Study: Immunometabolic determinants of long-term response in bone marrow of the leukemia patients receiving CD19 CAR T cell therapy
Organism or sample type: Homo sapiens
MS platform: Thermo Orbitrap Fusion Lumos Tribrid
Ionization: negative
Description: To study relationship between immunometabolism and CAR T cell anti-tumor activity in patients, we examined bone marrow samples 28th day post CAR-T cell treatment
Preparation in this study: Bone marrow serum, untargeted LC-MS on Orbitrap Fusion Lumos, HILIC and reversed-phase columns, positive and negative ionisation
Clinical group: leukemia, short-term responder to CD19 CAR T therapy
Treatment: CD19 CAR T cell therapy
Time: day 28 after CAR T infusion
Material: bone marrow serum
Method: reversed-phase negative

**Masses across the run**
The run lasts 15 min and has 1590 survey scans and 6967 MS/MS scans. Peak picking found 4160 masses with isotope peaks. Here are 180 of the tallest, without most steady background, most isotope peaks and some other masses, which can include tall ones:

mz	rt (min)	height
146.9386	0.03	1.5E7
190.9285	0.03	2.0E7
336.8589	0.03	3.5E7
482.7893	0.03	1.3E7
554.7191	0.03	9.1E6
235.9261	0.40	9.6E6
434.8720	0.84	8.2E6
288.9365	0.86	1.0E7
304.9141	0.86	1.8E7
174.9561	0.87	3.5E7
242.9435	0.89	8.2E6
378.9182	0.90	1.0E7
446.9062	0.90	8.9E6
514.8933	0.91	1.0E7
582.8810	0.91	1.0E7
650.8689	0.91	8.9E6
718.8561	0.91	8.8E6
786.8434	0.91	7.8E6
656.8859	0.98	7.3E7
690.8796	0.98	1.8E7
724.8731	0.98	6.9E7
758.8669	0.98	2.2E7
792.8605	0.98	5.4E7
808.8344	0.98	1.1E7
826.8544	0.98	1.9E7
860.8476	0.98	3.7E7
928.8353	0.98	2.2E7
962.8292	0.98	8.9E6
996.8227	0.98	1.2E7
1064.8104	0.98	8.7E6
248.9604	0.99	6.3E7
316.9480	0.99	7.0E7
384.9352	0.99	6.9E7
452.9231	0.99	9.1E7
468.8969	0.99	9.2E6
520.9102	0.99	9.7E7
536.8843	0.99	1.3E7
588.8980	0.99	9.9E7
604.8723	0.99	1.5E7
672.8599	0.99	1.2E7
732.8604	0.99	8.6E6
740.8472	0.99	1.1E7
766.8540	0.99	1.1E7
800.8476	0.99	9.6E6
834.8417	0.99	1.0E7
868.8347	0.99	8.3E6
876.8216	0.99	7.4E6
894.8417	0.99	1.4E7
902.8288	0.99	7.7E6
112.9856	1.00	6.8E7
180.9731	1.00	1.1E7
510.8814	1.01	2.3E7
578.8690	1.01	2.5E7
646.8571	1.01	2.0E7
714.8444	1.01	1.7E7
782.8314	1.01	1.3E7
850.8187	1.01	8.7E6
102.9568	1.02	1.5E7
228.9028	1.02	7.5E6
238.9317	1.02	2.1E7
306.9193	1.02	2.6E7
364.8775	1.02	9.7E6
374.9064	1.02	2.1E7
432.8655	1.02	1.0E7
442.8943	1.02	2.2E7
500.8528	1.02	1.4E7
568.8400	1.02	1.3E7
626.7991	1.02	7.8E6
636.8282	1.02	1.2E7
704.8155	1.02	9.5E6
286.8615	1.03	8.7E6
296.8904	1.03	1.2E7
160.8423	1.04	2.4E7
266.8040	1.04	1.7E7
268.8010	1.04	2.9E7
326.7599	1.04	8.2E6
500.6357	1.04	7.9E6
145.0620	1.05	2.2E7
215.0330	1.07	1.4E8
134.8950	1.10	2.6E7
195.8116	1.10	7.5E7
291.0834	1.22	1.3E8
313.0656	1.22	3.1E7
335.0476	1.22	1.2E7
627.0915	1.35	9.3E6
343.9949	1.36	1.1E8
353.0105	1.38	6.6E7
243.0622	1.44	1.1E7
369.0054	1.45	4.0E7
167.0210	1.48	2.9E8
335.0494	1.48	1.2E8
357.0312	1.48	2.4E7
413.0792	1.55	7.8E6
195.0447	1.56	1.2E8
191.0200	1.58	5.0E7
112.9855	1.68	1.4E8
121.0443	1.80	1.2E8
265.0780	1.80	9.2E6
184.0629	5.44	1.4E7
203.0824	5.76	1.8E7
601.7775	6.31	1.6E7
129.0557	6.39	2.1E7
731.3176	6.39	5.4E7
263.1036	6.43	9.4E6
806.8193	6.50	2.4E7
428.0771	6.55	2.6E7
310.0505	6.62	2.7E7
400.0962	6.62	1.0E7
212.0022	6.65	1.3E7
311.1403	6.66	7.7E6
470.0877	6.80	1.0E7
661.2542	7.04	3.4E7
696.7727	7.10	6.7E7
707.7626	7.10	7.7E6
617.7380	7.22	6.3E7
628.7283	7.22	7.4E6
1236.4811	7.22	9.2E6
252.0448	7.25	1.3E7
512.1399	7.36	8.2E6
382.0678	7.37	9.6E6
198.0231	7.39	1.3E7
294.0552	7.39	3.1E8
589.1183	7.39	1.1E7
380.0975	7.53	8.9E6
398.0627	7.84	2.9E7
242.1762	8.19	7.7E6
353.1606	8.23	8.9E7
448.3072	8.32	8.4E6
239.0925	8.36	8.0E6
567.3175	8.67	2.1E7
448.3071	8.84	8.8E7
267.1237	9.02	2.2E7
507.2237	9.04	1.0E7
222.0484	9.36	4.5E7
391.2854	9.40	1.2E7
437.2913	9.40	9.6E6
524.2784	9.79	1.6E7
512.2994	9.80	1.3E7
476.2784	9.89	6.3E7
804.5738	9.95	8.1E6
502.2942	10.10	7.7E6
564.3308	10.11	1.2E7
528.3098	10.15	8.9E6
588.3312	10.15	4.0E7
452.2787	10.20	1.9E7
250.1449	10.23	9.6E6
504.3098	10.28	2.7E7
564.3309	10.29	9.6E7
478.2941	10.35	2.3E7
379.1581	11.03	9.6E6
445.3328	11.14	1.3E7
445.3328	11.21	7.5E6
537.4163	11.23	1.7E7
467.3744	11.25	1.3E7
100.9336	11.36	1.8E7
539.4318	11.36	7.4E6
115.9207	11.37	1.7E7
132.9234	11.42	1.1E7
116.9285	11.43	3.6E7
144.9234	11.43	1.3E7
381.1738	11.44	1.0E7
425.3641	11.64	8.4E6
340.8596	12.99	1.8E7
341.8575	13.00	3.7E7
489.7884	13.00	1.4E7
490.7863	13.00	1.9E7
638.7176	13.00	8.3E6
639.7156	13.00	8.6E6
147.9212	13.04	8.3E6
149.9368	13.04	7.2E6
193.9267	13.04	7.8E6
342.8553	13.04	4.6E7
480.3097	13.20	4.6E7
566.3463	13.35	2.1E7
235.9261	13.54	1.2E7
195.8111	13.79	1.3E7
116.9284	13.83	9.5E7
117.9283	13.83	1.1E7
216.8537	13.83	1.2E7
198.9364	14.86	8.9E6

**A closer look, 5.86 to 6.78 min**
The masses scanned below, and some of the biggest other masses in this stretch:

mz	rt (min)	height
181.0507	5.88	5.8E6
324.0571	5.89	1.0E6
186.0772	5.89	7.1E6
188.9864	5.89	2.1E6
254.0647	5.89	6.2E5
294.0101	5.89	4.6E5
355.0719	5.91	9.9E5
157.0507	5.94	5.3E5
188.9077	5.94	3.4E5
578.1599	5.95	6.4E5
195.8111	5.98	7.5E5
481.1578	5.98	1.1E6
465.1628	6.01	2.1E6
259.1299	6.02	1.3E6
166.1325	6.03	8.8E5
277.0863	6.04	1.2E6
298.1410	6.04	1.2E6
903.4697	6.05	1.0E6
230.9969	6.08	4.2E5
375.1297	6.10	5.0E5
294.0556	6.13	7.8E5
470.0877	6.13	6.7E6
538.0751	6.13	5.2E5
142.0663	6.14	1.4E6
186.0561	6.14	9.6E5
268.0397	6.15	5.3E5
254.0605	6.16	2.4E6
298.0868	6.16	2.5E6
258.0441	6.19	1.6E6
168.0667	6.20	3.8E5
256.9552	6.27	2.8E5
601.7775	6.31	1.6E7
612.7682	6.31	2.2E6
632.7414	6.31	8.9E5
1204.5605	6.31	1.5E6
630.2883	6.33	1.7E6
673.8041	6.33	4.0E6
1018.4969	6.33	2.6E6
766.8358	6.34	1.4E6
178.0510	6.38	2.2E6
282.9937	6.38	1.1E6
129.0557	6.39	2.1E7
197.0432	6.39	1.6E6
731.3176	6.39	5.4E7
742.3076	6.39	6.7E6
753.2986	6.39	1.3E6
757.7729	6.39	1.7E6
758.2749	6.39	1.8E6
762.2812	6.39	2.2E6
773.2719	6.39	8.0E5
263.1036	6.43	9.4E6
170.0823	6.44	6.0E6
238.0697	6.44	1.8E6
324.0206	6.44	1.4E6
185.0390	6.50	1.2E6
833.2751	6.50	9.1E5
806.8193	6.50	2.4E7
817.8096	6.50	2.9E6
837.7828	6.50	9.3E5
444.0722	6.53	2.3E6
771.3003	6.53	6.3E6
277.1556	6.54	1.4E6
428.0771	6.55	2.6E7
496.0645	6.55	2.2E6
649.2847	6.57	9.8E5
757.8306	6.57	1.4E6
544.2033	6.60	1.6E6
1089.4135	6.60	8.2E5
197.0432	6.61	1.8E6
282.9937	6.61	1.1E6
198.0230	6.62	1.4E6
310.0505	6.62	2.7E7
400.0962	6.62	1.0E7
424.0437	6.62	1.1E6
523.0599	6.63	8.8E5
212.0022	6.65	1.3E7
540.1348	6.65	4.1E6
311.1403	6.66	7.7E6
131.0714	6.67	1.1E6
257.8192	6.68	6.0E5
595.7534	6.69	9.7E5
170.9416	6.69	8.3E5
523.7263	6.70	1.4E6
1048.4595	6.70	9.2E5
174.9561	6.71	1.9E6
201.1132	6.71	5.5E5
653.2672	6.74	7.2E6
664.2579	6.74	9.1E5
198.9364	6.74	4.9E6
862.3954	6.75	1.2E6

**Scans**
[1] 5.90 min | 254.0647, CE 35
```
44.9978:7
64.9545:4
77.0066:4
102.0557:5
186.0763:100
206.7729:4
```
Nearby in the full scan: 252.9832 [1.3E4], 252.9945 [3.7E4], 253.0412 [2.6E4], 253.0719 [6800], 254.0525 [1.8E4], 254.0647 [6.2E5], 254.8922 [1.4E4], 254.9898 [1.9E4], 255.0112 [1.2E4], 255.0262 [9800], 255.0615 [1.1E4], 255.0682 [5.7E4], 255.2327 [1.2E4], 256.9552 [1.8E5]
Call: Ion C9H13NNaO6-, likely [M-H+HCOONa]- of C8H13NO4; structure open. Another ion of the same compound would help confirm this.
Peak formulas, by exact mass:
44.9978 = CHO2-
102.0557 = C4H8NO2-
186.0763 = C8H12NO4- (CHNaO2 lost)

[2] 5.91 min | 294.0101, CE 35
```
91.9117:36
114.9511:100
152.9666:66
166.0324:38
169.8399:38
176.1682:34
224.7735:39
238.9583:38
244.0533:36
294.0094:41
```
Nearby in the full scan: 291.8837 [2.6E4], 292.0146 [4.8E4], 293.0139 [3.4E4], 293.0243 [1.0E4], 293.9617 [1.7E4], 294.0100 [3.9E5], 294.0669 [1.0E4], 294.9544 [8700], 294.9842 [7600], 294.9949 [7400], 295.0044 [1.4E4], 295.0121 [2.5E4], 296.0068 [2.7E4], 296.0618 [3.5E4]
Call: Likely inorganic or metal-containing ion.

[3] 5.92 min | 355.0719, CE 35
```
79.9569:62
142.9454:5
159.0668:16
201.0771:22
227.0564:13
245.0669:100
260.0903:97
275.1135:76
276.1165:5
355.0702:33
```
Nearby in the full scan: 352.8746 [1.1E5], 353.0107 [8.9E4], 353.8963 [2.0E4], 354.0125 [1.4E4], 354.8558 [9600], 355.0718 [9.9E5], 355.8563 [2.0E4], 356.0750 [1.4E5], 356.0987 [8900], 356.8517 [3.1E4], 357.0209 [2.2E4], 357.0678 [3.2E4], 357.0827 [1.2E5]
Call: Ion C13H15N4O6S-, likely [M-H]- of C13H16N4O6S; structure open.
Peak formulas, by exact mass:
159.0668 = C8H7N4-
201.0771 = C10H9N4O-
227.0564 = C11H7N4O2-
245.0669 = C11H9N4O3-
260.0903 = C12H12N4O3-•
275.1135 = C13H15N4O3- (SO3 lost)
355.0702 = C13H15N4O6S- precursor

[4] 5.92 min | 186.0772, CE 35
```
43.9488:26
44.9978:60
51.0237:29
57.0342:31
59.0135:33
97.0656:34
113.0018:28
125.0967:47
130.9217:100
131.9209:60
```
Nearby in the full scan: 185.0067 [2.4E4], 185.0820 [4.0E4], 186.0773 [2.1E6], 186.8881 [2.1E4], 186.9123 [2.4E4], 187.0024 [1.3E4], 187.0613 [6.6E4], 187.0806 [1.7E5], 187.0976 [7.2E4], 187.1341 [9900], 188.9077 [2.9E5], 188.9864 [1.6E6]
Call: Comes out with scan 1, and the two masses fit one molecule, C8H13NO4, as [M-H+HCOONa]- there and [M-H]- here. So this ion is probably C8H12NO4-.

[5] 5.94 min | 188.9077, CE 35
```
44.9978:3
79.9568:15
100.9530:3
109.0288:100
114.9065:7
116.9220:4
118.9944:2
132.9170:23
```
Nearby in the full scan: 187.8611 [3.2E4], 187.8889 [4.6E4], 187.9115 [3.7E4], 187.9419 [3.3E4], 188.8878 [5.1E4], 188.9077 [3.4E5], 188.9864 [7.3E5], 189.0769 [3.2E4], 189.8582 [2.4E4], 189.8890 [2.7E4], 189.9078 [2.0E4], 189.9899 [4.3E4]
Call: Likely inorganic or metal-containing ion. A better scan would help confirm this. The spectrum may be mixed.

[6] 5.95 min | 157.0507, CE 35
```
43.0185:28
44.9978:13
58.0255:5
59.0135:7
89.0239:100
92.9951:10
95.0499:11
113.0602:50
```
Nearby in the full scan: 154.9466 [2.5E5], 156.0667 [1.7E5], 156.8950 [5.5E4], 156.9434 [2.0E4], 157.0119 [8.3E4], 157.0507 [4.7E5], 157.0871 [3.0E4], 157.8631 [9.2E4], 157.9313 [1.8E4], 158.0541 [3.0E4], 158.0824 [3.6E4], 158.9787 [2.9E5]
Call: Ion C7H9O4-, likely [M-H]- of C7H10O4; structure open.
Peak formulas, by exact mass:
43.0185 = C2H3O-
44.9978 = CHO2-
59.0135 = C2H3O2- (C5H6O2 lost)
89.0239 = C3H5O3- (C4H4O lost)
95.0499 = C6H7O- (CH2O3 lost)
113.0602 = C6H9O2- (CO2 lost)

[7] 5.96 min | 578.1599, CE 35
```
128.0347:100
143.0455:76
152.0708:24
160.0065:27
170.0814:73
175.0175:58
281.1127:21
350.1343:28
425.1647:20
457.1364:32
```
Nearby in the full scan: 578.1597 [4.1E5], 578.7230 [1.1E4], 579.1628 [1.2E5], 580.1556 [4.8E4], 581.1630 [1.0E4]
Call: No annotation.

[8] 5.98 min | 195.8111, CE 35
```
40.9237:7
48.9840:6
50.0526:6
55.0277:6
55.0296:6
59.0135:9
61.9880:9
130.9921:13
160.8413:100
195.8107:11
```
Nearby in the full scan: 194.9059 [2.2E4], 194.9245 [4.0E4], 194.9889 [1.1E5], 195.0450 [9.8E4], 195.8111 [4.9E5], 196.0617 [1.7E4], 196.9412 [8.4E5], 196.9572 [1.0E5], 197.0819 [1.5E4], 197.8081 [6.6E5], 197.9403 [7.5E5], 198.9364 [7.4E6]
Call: Likely inorganic or metal-containing ion. A better scan would help confirm this.

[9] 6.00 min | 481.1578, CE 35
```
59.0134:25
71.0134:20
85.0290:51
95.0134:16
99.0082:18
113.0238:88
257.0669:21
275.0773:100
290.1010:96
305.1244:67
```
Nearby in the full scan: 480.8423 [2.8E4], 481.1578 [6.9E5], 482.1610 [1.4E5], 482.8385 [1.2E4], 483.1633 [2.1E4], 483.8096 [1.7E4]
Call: Ion C20H25N4O10-, likely [M-H]- of C20H26N4O10; structure open. Class: Organooxygen compounds.
Peak formulas, by exact mass:
59.0134 = C2H3O2-
71.0134 = C3H3O2-
85.0290 = C4H5O2-
95.0134 = C5H3O2-
99.0082 = C4H3O3-
113.0238 = C5H5O3-
257.0669 = C12H9N4O3-
275.0773 = C12H11N4O4-
290.1010 = C15H16NO5-
305.1244 = C14H17N4O4-

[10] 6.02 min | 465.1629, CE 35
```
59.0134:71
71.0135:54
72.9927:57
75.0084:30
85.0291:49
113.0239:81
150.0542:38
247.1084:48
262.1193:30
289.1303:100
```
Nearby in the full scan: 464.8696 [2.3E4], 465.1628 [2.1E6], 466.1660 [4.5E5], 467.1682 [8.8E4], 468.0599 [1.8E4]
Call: Ion C20H25N4O9-, likely [M-H]- of C20H26N4O9; structure open. Class: Organooxygen compounds.
Peak formulas, by exact mass:
59.0134 = C2H3O2-
71.0135 = C3H3O2-
72.9927 = C2HO3-
75.0084 = C2H3O3-
85.0291 = C4H5O2-
113.0239 = C5H5O3-
150.0542 = C6H6N4O-•
247.1084 = C13H15N2O3-
289.1303 = C16H19NO4-•

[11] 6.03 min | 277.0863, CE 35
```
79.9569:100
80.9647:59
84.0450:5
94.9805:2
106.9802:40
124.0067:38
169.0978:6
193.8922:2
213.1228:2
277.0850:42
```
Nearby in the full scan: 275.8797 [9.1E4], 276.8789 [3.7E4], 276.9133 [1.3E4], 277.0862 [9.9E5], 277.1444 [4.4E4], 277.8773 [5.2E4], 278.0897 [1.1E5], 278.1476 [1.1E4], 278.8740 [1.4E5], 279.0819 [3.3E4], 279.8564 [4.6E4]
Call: Ion C10H17N2O5S-, likely [M-H]- of C10H18N2O5S; structure open.
Structure candidates for C10H18N2O5S [M-H]-, most likely first:
0.07 O=C(CCCNC(=O)C1CC1)NCCS(=O)(=O)O (in silico)
0.05 C=C(C)C(=O)NCCCC(=O)NCCS(=O)(=O)O (in silico)
0.88 not listed
Peak formulas, by exact mass:
80.9647 = HO3S-
84.0450 = C4H6NO-
106.9802 = C2H3O3S-
124.0067 = C2H6NO3S-
169.0978 = C8H13N2O2-
277.0850 = C10H17N2O5S- precursor

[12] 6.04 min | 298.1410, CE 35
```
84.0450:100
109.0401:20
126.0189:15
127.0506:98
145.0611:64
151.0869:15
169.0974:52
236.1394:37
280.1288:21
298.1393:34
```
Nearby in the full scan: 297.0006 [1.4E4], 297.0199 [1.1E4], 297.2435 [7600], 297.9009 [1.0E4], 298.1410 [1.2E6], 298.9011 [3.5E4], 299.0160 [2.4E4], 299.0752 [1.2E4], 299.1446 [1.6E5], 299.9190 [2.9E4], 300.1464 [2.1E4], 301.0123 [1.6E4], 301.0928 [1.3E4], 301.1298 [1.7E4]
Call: Ion C13H20N3O5-, likely [M-H]- of C13H21N3O5; structure open. Class: Carboxylic acids and derivatives.
Peak formulas, by exact mass:
84.0450 = C4H6NO-
109.0401 = C5H5N2O-
126.0189 = C5H4NO3-
127.0506 = C5H7N2O2-
145.0611 = C5H9N2O3-
151.0869 = C8H11N2O-
169.0974 = C8H13N2O2-
236.1394 = C12H18N3O2- (CH2O3 lost)
280.1288 = C13H18N3O4- (H2O lost)
298.1393 = C13H20N3O5- precursor

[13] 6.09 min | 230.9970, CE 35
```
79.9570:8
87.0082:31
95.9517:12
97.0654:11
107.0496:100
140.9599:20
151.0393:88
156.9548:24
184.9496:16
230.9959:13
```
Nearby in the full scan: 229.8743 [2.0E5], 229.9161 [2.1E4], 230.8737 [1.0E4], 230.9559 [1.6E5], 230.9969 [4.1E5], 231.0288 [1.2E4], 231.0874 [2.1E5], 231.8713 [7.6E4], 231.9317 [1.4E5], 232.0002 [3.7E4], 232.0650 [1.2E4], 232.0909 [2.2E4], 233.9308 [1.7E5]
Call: Tentatively 2-[4-(sulfooxy)phenyl]acetic acid, O=C(O)Cc1ccc(OS(=O)(=O)O)cc1 (C8H8O6S, [M-H]-). Class: Organic sulfuric acids and derivatives. The spectrum may be mixed.
Structure candidates for C8H8O6S [M-H]-, most likely first:
0.68 2-[4-(sulfooxy)phenyl]acetic acid, O=C(O)Cc1ccc(OS(=O)(=O)O)cc1
0.03 2-Hydroxyphenylacetic acid sulfate, O=C(O)Cc1ccccc1OS(=O)(=O)O
0.29 not listed
Peak formulas, by exact mass:
87.0082 = C3H3O3-
107.0496 = C7H7O-
151.0393 = C8H7O3- (SO3 lost)
230.9959 = C8H7O6S- precursor

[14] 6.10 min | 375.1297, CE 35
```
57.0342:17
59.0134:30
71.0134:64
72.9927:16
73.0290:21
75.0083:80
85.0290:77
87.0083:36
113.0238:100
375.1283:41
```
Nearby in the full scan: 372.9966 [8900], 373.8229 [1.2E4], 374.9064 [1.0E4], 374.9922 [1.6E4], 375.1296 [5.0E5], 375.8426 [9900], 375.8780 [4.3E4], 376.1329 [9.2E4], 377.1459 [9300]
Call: Ion C16H23O10-, likely [M-H]- of C16H24O10; structure open.
Peak formulas, by exact mass:
57.0342 = C3H5O-
59.0134 = C2H3O2-
71.0134 = C3H3O2-
72.9927 = C2HO3-
73.0290 = C3H5O2-
75.0083 = C2H3O3-
85.0290 = C4H5O2-
87.0083 = C3H3O3-
113.0238 = C5H5O3-
375.1283 = C16H23O10- precursor

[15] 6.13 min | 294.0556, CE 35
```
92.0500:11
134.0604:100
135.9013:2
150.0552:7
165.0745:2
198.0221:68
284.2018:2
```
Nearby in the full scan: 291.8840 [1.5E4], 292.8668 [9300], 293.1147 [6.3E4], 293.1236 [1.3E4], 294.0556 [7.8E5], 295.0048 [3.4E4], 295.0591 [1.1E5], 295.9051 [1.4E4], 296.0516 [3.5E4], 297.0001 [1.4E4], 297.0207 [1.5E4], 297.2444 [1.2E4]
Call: Composition C12H12N3O4S-; not identified further. Class: Benzene and substituted derivatives.
Peak formulas, by exact mass:
92.0500 = C6H6N-
134.0604 = C8H8NO-
150.0552 = C8H8NO2-
198.0221 = C8H8NO3S- (C4H4N2O lost)

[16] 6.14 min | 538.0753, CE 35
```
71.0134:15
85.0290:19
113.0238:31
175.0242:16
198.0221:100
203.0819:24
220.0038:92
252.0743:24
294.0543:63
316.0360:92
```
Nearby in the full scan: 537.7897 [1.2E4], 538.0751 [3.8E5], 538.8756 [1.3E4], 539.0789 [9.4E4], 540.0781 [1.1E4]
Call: Ion formula probably C19H21N3NaO12S-. Another ion of the same compound would help confirm this.
Peak formulas, by exact mass:
71.0134 = C3H3O2-
85.0290 = C4H5O2-
113.0238 = C5H5O3-
175.0242 = C6H7O6-
198.0221 = C8H8NO3S-
252.0743 = C12H11N3NaO2-
316.0360 = C12H11N3NaO4S-

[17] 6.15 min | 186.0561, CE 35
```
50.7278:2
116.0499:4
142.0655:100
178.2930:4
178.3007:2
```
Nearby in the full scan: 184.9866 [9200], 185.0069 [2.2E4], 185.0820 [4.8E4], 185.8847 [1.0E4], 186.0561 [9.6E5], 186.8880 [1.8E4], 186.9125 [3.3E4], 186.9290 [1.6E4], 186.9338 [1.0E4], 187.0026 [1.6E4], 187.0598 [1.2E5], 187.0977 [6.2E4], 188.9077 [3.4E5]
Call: Ion C11H8NO2-, likely [M-H]- of C11H9NO2; structure open. Class: Indoles and derivatives.
Structure candidates for C11H9NO2 [M-H]-, most likely first:
0.41 Indoleacrylic acid, O=C(O)C=Cc1c[nH]c2ccccc12
0.04 1-methyl-1,4-dihydrofuro[3,4-b]indol-3-one, CC1OC(=O)c2[nH]c3ccccc3c21
0.55 not listed
Peak formulas, by exact mass:
116.0499 = C8H6N- (C3H2O2 lost)
142.0655 = C10H8N- (CO2 lost)

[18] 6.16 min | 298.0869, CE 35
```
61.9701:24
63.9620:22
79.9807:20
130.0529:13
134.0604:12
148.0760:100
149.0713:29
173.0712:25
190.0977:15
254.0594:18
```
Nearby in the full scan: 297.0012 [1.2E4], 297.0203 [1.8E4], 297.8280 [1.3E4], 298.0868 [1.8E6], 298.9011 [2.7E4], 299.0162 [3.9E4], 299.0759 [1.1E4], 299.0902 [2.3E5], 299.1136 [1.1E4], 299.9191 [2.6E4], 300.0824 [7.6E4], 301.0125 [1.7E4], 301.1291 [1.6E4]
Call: Ion C12H16N3O4S-, likely [M-H]- of C12H17N3O4S; structure open.
Peak formulas, by exact mass:
130.0529 = C8H6N2-•
134.0604 = C8H8NO-
148.0760 = C9H10NO-
149.0713 = C8H9N2O-
173.0712 = C10H9N2O-
190.0977 = C10H12N3O-
254.0594 = C10H12N3O3S- (C2H4O lost)

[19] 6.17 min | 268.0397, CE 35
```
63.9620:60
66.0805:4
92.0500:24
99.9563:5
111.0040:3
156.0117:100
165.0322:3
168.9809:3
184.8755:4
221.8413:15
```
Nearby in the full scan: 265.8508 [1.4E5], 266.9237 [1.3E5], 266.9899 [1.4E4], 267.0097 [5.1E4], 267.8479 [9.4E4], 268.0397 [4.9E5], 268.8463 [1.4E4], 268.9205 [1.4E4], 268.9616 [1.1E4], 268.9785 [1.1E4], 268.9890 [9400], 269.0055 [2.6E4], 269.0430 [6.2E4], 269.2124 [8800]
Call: Ion C10H10N3O4S-, likely [M-H]- of C10H11N3O4S; structure open. Class: Benzene and substituted derivatives.
Structure candidates for C10H11N3O4S [M-H]-, most likely first:
0.12 5-Hydroxysulfamethoxazole, Nc1ccc(S(=O)(=O)Nc2cc(CO)on2)cc1
0.88 not listed
Peak formulas, by exact mass:
92.0500 = C6H6N-
156.0117 = C6H6NO2S-

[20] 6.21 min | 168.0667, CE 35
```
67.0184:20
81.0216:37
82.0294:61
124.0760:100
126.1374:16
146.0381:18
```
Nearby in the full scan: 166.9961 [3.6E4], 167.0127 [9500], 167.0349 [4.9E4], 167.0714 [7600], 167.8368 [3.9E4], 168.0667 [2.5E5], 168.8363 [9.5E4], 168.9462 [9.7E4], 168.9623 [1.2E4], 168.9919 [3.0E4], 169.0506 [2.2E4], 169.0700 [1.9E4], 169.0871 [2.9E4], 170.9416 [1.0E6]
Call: Ion C8H10NO3-, likely [M-H]- of C8H11NO3; structure open.
Peak formulas, by exact mass:
67.0184 = C4H3O-
81.0216 = C4H3NO-•
82.0294 = C4H4NO- (C4H6O2 lost)
124.0760 = C7H10NO- (CO2 lost)

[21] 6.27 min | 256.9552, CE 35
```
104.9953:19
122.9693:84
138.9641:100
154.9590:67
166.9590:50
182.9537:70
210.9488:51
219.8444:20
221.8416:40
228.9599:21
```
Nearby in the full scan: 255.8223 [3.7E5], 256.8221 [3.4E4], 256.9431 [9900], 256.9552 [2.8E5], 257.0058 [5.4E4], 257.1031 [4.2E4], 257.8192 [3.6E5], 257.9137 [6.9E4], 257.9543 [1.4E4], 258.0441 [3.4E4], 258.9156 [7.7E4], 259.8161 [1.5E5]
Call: Likely inorganic or metal-containing ion.

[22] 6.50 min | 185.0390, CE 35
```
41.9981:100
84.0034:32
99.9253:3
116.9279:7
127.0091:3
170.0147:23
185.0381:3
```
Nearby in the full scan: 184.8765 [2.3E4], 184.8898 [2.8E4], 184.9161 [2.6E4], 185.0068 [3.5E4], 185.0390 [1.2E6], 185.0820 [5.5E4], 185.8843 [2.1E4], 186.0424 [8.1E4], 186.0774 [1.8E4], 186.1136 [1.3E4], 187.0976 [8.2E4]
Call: Ion C7H9N2O2S-, likely [M-H]- of C7H10N2O2S; structure open.
Peak formulas, by exact mass:
41.9981 = CNO-
170.0147 = C6H6N2O2S-•
185.0381 = C7H9N2O2S- precursor

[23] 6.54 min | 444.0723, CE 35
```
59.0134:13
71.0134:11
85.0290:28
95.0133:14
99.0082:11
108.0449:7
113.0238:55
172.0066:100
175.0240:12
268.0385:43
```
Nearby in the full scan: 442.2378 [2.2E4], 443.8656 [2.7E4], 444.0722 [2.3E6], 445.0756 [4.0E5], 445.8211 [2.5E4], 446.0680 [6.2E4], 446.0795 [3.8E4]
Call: Ion C16H18N3O10S-, likely [M-H]- of C16H19N3O10S; structure open.
Peak formulas, by exact mass:
59.0134 = C2H3O2-
71.0134 = C3H3O2-
85.0290 = C4H5O2-
95.0133 = C5H3O2-
99.0082 = C4H3O3-
108.0449 = C6H6NO-
113.0238 = C5H5O3-
172.0066 = C6H6NO3S-
175.0240 = C6H7O6-
268.0385 = C10H10N3O4S-

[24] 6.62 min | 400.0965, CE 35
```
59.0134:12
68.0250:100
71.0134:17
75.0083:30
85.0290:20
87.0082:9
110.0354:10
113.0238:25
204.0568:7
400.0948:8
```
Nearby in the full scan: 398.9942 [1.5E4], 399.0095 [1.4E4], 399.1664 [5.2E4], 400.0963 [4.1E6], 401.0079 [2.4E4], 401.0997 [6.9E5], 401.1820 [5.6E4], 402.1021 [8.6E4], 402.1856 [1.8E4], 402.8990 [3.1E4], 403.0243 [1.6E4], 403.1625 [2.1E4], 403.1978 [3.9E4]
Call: Ion C16H16F2N3O7-, likely [M-H]- of C16H17F2N3O7; structure open. Class: Organooxygen compounds.
Structure candidates for C16H17F2N3O7 [M-H]-, most likely first:
0.22 O=C(O)C1OC(OC(Cn2cncn2)c2ccc(F)cc2F)C(O)C(O)C1O (in silico)
0.78 not listed
Peak formulas, by exact mass:
59.0134 = C2H3O2-
71.0134 = C3H3O2-
75.0083 = C2H3O3-
85.0290 = C4H5O2-
87.0082 = C3H3O3-
110.0354 = C4H4N3O-
113.0238 = C5H5O3-
204.0568 = C10H7FN3O-
400.0948 = C16H16F2N3O7- precursor

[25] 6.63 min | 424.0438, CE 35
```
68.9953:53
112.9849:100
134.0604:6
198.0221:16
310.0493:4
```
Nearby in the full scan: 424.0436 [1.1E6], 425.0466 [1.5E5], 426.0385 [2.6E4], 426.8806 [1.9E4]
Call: Composition C14H13F3N3O7S-; not identified further. Class: Benzene and substituted derivatives. Another ion of the same compound would help confirm this.
Peak formulas, by exact mass:
68.9953 = CF3-
112.9849 = C2F3O2-
134.0604 = C8H8NO-

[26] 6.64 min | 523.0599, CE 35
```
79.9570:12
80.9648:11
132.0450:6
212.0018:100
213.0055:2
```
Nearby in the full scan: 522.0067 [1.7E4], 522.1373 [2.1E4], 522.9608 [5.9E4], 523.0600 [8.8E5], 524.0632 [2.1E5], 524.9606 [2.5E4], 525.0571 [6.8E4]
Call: Formula candidates: C20H19N4O9S2- 0.34.

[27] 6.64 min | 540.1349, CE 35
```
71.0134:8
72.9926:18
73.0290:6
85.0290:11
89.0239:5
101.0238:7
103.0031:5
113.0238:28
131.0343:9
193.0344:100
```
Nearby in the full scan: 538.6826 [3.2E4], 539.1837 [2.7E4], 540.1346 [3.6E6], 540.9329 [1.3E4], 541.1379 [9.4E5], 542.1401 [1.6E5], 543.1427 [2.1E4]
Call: Formula candidates: C23H26NO14- 0.44.

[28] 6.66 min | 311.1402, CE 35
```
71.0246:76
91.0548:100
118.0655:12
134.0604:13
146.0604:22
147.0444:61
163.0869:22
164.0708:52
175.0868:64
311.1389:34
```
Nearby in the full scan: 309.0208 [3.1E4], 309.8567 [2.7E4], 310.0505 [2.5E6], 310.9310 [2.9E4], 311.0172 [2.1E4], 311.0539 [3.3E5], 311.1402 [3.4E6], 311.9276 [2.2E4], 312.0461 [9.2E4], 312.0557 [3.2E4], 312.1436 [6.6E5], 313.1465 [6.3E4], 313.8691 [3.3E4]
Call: Composition C18H19N2O3-; not identified further. Class: Carboxylic acids and derivatives.
Peak formulas, by exact mass:
71.0246 = C2H3N2O-
91.0548 = C7H7-
118.0655 = C8H8N-
134.0604 = C8H8NO-
146.0604 = C9H8NO-
147.0444 = C9H7O2-
163.0869 = C9H11N2O-
164.0708 = C9H10NO2-
175.0868 = C10H11N2O-
311.1389 = C18H19N2O3- precursor

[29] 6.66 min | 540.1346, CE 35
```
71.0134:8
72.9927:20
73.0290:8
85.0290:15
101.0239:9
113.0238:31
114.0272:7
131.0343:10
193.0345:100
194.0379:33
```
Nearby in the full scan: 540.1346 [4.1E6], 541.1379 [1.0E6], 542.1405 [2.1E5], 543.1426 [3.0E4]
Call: Not annotated.

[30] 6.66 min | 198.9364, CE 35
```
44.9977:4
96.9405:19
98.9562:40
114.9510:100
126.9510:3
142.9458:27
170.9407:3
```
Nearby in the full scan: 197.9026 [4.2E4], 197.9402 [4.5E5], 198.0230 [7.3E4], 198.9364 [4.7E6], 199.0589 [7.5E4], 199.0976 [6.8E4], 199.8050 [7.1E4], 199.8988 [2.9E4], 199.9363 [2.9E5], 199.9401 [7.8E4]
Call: Likely inorganic or metal-containing ion.

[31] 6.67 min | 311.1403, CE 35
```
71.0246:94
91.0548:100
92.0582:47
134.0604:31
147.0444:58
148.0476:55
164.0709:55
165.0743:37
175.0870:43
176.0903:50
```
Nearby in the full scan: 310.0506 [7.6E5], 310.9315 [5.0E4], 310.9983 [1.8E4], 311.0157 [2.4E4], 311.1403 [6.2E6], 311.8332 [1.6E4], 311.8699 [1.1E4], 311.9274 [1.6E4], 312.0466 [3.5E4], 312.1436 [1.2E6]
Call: [M-H]- of C18H20N2O3; a weak lead is Phe-Phe, NC(Cc1ccccc1)C(=O)NC(Cc1ccccc1)C(=O)O or something close to it.
Peak formulas, by exact mass:
71.0246 = C2H3N2O-
91.0548 = C7H7-
134.0604 = C8H8NO-
147.0444 = C9H7O2-
164.0709 = C9H10NO2-
175.0870 = C10H11N2O-

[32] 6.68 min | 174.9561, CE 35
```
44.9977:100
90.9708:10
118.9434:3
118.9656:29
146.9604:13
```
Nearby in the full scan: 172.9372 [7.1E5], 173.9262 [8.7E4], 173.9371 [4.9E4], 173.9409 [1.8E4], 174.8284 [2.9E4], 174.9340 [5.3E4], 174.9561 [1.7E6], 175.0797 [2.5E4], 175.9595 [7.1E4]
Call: Likely inorganic or metal-containing ion.

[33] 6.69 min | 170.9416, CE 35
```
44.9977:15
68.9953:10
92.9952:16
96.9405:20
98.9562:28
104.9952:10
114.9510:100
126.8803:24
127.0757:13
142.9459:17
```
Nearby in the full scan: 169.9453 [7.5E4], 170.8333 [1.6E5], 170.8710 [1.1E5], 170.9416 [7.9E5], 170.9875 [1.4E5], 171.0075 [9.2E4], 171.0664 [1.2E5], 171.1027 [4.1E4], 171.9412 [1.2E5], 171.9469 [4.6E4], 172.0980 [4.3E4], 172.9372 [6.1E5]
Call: Likely inorganic or metal-containing ion.

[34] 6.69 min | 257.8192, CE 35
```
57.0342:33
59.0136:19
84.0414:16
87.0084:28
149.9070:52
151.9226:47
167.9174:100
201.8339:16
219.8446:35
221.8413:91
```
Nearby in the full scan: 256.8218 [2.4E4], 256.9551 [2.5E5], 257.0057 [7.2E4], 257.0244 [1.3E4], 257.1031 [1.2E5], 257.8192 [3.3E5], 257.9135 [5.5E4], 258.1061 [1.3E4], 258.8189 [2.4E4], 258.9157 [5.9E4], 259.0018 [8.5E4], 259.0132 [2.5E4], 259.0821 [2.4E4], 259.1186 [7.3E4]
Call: Likely inorganic or metal-containing ion.

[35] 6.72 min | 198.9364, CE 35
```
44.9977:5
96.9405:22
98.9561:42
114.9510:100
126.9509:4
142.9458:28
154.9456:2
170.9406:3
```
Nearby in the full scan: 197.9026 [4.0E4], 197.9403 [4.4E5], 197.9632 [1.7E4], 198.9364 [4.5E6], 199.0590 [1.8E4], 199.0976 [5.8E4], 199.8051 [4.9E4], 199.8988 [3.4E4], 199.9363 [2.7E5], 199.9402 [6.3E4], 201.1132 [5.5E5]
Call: Likely inorganic or metal-containing ion.

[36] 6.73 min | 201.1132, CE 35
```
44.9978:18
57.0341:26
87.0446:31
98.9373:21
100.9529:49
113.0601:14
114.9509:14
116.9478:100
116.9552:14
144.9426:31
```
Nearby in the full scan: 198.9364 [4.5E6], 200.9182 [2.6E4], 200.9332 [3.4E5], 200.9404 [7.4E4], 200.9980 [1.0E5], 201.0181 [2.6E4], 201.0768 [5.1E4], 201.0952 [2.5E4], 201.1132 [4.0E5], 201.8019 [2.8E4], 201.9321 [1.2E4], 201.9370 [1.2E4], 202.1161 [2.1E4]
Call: Ion C10H17O4-, likely [M-H]- of C10H18O4; structure open. Some main peaks are unassigned, so the spectrum may be mixed. The spectrum may be mixed.

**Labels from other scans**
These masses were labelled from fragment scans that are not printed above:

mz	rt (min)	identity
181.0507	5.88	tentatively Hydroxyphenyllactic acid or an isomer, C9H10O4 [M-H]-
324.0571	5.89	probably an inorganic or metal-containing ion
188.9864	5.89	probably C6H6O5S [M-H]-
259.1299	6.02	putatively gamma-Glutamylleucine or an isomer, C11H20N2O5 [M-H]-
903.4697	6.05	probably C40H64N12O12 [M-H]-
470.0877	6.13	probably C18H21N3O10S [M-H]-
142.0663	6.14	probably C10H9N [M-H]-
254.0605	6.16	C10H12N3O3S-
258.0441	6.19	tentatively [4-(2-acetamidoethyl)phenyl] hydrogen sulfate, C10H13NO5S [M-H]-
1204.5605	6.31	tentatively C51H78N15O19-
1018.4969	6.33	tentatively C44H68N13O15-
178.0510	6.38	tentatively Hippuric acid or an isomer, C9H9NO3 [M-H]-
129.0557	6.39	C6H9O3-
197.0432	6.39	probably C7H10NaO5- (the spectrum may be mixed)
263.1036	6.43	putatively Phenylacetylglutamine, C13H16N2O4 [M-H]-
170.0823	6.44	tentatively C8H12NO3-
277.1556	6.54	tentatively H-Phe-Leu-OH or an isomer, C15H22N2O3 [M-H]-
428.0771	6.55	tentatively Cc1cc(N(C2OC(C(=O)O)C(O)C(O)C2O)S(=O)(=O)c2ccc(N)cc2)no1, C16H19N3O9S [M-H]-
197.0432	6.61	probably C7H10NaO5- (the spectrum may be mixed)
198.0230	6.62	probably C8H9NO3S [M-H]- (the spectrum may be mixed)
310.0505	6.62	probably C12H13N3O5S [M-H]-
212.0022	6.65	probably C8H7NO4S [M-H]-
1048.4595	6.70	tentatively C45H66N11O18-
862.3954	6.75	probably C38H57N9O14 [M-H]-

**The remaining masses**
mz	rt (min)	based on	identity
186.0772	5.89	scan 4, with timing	probably [M-H]- of the molecule that gives 254.0647 (C8H13NO4)
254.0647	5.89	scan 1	probably C8H13NO4 [M-H+HCOONa]-
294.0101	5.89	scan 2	probably an inorganic or metal-containing ion
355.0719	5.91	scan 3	probably C13H16N4O6S [M-H]-
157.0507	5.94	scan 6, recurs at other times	probably C7H10O4 [M-H]- (perhaps background, or a peak's tail)
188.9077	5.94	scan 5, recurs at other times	probably an inorganic or metal-containing ion (perhaps background, or a peak's tail)
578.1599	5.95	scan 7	unknown
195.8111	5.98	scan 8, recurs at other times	probably an inorganic or metal-containing ion (perhaps background, or a peak's tail)
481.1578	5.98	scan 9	probably C20H26N4O10 [M-H]-
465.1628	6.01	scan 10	probably C20H26N4O9 [M-H]-
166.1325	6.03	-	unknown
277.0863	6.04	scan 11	probably C10H18N2O5S [M-H]-
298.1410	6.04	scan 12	probably C13H21N3O5 [M-H]-
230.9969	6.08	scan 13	tentatively 2-[4-(sulfooxy)phenyl]acetic acid, C8H8O6S [M-H]- (the spectrum may be mixed)
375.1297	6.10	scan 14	probably C16H24O10 [M-H]-
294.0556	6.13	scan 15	C12H12N3O4S-
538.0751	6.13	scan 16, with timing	probably [M-H+HCOONa]- of the molecule that gives 470.0877 (C18H21N3O10S)
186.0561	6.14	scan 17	probably C11H9NO2 [M-H]-
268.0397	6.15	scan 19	probably C10H11N3O4S [M-H]-
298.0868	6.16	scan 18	probably C12H17N3O4S [M-H]-
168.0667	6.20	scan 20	probably C8H11NO3 [M-H]-
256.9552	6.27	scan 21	probably an inorganic or metal-containing ion
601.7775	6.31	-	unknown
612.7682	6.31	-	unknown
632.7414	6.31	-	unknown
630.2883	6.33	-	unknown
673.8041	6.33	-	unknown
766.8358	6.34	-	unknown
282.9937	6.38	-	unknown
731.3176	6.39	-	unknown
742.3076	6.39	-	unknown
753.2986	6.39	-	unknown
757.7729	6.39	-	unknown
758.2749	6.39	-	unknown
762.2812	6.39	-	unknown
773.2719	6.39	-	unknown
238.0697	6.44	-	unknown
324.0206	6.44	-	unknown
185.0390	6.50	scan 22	probably C7H10N2O2S [M-H]-
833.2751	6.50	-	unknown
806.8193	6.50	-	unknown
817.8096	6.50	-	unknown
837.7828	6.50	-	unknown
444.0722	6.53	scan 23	probably C16H19N3O10S [M-H]-
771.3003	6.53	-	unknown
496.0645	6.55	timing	probably [M-H+HCOONa]- of the molecule that gives 428.0771 (C16H19N3O9S)
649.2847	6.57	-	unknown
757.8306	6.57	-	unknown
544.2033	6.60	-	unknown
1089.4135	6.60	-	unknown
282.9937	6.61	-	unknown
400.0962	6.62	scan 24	probably C16H17F2N3O7 [M-H]-
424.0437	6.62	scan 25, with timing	probably [M+CF3COO]- of the molecule that gives 310.0505 (C12H13N3O5S)
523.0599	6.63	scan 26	unknown
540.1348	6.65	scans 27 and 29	unknown
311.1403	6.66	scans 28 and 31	tentatively Phe-Phe or an isomer, C18H20N2O3 [M-H]-
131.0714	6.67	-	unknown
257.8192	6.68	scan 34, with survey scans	probably an isotope peak of 255.8222
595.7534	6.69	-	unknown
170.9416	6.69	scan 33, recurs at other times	probably an inorganic or metal-containing ion (perhaps background, or a peak's tail)
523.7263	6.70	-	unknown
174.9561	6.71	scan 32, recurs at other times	probably an inorganic or metal-containing ion (perhaps background, or a peak's tail)
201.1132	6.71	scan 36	probably C10H18O4 [M-H]- (the spectrum may be mixed)
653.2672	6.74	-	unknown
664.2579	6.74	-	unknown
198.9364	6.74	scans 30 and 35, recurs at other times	probably an inorganic or metal-containing ion (perhaps background, or a peak's tail)

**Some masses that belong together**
- At 5.89 min, 2 masses probably come from one molecule, C8H13NO4: 254.0647 [M-H+HCOONa]- and 186.0772 [M-H]-.
- At 6.13 min, 2 masses probably come from one molecule, C18H21N3O10S: 470.0877 [M-H]- and 538.0751 [M-H+HCOONa]-.
- At 6.55 min, 2 masses probably come from one molecule, tentatively Cc1cc(N(C2OC(C(=O)O)C(O)C(O)C2O)S(=O)(=O)c2ccc(N)cc2)no1 (C16H19N3O9S): 428.0771 [M-H]- and 496.0645 [M-H+HCOONa]-.
- At 6.62 min, 2 masses probably come from one molecule, C12H13N3O5S: 310.0505 [M-H]- and 424.0437 [M+CF3COO]-.